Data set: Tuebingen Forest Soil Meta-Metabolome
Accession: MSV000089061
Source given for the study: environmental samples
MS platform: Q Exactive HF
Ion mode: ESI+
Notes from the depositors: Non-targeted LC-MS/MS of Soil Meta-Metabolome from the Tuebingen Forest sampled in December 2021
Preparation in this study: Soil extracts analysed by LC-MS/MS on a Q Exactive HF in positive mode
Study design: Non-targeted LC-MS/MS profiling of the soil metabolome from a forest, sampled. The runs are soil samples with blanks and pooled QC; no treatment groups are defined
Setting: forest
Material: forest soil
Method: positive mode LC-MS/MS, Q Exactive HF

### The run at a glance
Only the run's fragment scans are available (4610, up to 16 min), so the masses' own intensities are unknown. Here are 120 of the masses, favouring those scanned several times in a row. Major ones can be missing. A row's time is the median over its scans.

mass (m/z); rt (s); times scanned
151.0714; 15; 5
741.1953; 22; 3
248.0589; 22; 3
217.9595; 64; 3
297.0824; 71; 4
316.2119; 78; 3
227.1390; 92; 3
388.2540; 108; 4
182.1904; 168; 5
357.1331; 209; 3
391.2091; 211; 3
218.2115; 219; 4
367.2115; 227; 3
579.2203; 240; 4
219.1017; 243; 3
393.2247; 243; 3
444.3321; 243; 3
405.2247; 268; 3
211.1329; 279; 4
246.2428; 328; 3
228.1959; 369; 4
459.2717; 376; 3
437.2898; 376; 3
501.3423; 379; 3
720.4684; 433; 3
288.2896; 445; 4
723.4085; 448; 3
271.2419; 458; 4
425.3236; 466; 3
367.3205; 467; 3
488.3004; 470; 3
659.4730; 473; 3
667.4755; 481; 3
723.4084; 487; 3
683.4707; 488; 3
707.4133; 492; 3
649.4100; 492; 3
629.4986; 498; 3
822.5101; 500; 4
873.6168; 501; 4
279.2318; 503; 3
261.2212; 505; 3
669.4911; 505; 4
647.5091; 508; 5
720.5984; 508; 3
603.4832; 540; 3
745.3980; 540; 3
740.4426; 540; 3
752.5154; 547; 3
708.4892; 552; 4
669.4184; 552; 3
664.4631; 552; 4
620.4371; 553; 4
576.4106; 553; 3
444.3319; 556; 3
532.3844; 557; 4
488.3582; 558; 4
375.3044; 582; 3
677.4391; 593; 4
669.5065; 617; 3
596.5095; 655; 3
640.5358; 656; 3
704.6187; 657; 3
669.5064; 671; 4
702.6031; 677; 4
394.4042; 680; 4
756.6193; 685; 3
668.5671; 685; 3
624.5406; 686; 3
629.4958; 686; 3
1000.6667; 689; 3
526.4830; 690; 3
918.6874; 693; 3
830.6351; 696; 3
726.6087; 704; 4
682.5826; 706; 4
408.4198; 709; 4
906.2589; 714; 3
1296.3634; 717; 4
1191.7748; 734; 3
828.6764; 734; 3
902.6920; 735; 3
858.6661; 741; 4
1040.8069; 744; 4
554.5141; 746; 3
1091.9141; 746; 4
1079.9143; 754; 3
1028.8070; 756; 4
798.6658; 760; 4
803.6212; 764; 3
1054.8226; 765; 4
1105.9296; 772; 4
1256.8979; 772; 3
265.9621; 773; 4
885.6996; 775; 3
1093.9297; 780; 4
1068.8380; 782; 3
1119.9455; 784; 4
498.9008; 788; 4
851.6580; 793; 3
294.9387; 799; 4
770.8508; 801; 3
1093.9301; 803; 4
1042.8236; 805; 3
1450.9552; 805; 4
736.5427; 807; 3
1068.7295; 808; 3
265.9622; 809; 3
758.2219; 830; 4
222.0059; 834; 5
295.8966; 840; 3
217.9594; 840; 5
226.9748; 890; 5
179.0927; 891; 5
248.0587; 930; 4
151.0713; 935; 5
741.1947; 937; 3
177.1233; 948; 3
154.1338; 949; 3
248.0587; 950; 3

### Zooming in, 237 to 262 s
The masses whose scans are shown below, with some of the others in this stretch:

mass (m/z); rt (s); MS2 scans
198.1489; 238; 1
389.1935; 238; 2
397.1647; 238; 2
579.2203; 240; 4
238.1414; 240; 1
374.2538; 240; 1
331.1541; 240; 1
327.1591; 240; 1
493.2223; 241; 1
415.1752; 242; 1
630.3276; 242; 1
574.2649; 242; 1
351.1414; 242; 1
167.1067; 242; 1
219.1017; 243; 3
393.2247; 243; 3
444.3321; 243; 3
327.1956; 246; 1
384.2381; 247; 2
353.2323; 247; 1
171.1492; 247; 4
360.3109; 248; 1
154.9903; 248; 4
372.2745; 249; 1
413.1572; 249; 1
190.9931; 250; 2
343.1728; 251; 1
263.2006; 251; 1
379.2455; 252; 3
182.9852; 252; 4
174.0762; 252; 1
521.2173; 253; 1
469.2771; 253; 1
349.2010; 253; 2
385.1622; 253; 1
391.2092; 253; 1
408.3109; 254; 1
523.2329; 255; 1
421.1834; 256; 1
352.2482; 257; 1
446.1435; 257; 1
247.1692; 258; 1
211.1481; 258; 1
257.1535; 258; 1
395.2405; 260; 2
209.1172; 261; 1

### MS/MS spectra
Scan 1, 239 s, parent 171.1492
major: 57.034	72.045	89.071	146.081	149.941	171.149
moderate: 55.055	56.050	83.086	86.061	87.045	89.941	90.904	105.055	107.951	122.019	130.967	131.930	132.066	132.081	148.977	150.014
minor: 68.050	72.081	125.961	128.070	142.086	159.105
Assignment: Likely formula C9H18N2O ([M+H]+, ion C9H19N2O+).
Peak assignments: 55.055 = C4H7+ | 56.050 = C3H6N+ | 57.034 = C3H5O+ | 68.050 = C4H6N+ | 72.045 = C3H6NO+ | 72.081 = C4H10N+ | 83.086 = C6H11+ | 86.061 = C4H8NO+ | 89.071 = C3H9N2O+ | 171.149 = C9H19N2O+ precursor

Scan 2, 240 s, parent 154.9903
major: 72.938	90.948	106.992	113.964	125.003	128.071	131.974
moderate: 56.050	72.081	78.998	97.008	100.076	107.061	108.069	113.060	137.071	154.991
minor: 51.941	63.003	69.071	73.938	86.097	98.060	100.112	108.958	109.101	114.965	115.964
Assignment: Probably not a sample metabolite as such: iron adduct ion, FeC4H7N2O+.

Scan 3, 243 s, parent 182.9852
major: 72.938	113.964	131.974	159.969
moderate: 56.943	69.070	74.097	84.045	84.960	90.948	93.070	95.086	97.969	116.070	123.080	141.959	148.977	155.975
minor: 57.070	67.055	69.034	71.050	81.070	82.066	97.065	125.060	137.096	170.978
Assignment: Reads as inorganic or metal-containing ion.

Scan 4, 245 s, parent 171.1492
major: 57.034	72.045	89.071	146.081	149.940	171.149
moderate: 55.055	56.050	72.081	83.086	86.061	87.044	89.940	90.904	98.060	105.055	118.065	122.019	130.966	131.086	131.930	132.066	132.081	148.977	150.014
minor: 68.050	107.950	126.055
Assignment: Likely formula C9H18N2O ([M+H]+, ion C9H19N2O+).
Peak assignments: 55.055 = C4H7+ | 56.050 = C3H6N+ | 57.034 = C3H5O+ | 68.050 = C4H6N+ | 72.045 = C3H6NO+ | 72.081 = C4H10N+ | 83.086 = C6H11+ | 86.061 = C4H8NO+ | 89.071 = C3H9N2O+ | 98.060 = C5H8NO+ | 171.149 = C9H19N2O+ precursor

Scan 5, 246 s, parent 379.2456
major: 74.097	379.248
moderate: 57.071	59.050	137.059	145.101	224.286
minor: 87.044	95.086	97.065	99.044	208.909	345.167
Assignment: Low-mass fragments fit 99.044 C5H7O2+, 97.065 C6H9O+, 95.086 C7H11+, 87.044 C4H7O2+, 74.097 C4H12N+. Formula: undetermined. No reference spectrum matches.

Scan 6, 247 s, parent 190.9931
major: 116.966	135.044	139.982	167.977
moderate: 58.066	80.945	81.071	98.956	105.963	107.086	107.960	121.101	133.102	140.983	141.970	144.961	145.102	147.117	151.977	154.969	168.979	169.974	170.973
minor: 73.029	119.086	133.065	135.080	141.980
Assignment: Reads as inorganic or metal-containing ion.

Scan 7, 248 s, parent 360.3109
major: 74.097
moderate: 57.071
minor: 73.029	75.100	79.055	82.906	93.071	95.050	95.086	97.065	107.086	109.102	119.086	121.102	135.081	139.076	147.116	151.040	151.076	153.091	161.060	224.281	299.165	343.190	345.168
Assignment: Best ion formula, uncertain: C20H42NO4+.
Peak assignments: 57.071 = C4H9+ | 74.097 = C4H12N+

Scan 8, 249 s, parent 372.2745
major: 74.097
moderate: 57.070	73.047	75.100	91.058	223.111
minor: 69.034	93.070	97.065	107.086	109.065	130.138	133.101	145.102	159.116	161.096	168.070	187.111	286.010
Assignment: Best ion formula, uncertain: C20H38NO5+.
Peak assignments: 57.070 = C4H9+ | 74.097 = C4H12N+

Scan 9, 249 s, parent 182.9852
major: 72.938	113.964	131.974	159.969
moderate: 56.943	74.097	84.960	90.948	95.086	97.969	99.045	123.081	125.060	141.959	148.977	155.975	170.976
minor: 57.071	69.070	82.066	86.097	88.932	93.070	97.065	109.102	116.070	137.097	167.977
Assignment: Reads as inorganic or metal-containing ion.

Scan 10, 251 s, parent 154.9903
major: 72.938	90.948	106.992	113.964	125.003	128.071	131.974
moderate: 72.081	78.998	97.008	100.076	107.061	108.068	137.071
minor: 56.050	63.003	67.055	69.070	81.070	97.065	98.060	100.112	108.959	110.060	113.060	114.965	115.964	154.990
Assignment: Probably not a sample metabolite as such: iron adduct ion, FeC4H7N2O+.

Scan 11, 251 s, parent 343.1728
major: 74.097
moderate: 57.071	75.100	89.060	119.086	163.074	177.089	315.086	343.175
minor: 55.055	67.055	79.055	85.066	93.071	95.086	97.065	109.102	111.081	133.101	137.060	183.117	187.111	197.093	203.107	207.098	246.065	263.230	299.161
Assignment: Low-mass fragments fit 119.086 C9H11+, 89.060 C4H9O2+, 74.097 C4H12N+. Formula: undetermined. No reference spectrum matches.

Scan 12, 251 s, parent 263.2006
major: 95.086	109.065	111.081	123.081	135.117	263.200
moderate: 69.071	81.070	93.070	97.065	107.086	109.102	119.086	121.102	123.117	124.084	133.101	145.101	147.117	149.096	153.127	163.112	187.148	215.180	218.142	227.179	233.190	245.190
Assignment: Composition C17H27O2+; not identified further.
Peak assignments: 69.071 = C5H9+ | 81.070 = C6H9+ | 93.070 = C7H9+ | 95.086 = C7H11+ | 97.065 = C6H9O+ | 107.086 = C8H11+ | 109.065 = C7H9O+ | 109.102 = C8H13+ | 111.081 = C7H11O+ | 119.086 = C9H11+ | 123.081 = C8H11O+ | 149.096 = C10H13O+ | 153.127 = C10H17O+ | 163.112 = C11H15O+ | 187.148 = C14H19+ | 215.180 = C16H23+ | 227.179 = C17H23+ | 233.190 = C16H25O+ | 245.190 = C17H25O+ | 263.200 = C17H27O2+ precursor

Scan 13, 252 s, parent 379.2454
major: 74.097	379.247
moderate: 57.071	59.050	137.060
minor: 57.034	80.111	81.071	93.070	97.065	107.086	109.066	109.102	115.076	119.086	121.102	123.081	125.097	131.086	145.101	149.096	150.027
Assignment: Low-mass fragments fit 149.096 C10H13O+, 137.060 C8H9O2+, 131.086 C10H11+, 123.081 C8H11O+, 115.076 C6H11O2+, 109.102 C8H13+, 107.086 C8H11+, 97.065 C6H9O+, 93.070 C7H9+. Formula: undetermined. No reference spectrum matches.

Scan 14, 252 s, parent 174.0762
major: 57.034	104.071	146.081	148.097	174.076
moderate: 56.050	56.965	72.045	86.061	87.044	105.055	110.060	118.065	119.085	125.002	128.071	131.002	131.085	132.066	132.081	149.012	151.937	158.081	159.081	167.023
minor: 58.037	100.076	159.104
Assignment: Composition C7H12NO4+; not identified further.
Peak assignments: 56.050 = C3H6N+ | 57.034 = C3H5O+ | 72.045 = C3H6NO+ | 86.061 = C4H8NO+ | 87.044 = C4H7O2+ | 100.076 = C5H10NO+ | 104.071 = C4H10NO2+ | 105.055 = C4H9O3+ | 110.060 = C6H8NO+ | 128.071 = C6H10NO2+ | 132.066 = C5H10NO3+ | 146.081 = C6H12NO3+ | 174.076 = C7H12NO4+ precursor

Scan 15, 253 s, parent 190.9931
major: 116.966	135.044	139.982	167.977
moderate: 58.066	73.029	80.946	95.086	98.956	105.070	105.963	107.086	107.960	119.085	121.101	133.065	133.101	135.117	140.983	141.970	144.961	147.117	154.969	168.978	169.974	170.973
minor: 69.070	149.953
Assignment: Reads as inorganic or metal-containing ion.

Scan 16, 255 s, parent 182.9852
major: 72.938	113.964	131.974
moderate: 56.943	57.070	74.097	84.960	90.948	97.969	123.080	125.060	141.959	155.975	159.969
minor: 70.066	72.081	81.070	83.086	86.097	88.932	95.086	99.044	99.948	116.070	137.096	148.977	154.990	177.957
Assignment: Reads as inorganic or metal-containing ion.

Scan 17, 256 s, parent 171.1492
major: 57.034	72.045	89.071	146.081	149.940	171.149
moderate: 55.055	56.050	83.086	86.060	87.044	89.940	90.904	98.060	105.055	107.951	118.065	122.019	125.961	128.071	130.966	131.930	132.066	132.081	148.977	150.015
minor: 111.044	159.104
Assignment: Likely formula C9H18N2O ([M+H]+, ion C9H19N2O+).
Peak assignments: 55.055 = C4H7+ | 56.050 = C3H6N+ | 57.034 = C3H5O+ | 72.045 = C3H6NO+ | 83.086 = C6H11+ | 86.060 = C4H8NO+ | 89.071 = C3H9N2O+ | 98.060 = C5H8NO+ | 171.149 = C9H19N2O+ precursor

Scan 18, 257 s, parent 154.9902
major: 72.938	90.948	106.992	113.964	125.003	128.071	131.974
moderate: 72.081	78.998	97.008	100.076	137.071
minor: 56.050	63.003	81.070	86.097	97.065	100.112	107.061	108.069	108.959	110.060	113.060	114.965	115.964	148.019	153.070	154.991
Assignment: Probably not a sample metabolite as such: iron adduct ion, FeC4H7N2O+.

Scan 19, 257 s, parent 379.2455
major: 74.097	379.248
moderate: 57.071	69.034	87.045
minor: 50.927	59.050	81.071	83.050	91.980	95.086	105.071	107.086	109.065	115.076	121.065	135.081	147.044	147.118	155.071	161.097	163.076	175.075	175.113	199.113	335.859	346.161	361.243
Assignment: Best ion formula, uncertain: C20H36NaO5+. The call may need more than this one scan.

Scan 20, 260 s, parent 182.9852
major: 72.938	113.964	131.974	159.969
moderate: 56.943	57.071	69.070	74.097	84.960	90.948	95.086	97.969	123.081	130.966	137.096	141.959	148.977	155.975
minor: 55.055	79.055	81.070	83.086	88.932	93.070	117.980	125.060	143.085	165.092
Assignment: Reads as inorganic or metal-containing ion.

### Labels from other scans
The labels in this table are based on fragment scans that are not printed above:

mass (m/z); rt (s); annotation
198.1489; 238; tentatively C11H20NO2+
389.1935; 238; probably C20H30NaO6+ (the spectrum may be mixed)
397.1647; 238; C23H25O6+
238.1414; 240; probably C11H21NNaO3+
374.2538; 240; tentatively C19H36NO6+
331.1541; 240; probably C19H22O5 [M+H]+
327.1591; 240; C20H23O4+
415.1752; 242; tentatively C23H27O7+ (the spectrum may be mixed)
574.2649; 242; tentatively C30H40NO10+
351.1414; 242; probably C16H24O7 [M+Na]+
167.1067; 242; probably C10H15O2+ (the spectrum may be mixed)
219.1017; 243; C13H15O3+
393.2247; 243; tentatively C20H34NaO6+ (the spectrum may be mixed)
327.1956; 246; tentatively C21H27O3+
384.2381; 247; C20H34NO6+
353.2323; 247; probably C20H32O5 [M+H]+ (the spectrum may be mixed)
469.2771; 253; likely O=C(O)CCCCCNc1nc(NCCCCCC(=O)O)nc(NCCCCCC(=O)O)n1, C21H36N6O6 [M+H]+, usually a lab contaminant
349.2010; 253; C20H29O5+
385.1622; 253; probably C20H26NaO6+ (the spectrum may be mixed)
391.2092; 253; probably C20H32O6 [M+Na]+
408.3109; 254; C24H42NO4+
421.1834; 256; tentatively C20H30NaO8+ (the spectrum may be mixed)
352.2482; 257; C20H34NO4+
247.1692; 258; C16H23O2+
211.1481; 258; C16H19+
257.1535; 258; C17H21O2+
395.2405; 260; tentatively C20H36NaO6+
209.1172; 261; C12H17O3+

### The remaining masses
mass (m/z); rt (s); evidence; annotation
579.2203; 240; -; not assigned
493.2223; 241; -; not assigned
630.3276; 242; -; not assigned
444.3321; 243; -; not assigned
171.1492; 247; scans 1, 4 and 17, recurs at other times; probably C9H18N2O [M+H]+ (perhaps background, or a peak's tail)
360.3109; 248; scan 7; tentatively C20H42NO4+
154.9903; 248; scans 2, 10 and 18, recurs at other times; probably an iron adduct ion (perhaps background, or a peak's tail)
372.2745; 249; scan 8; tentatively C20H38NO5+
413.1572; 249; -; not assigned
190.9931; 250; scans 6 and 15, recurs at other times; probably an inorganic or metal-containing ion (perhaps background, or a peak's tail)
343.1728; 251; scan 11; not assigned
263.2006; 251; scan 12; C17H27O2+
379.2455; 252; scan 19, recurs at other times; tentatively C20H36NaO5+ (perhaps background, or a peak's tail)
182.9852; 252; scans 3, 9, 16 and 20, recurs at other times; probably an inorganic or metal-containing ion (perhaps background, or a peak's tail)
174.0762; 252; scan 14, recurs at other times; C7H12NO4+ (perhaps background, or a peak's tail)
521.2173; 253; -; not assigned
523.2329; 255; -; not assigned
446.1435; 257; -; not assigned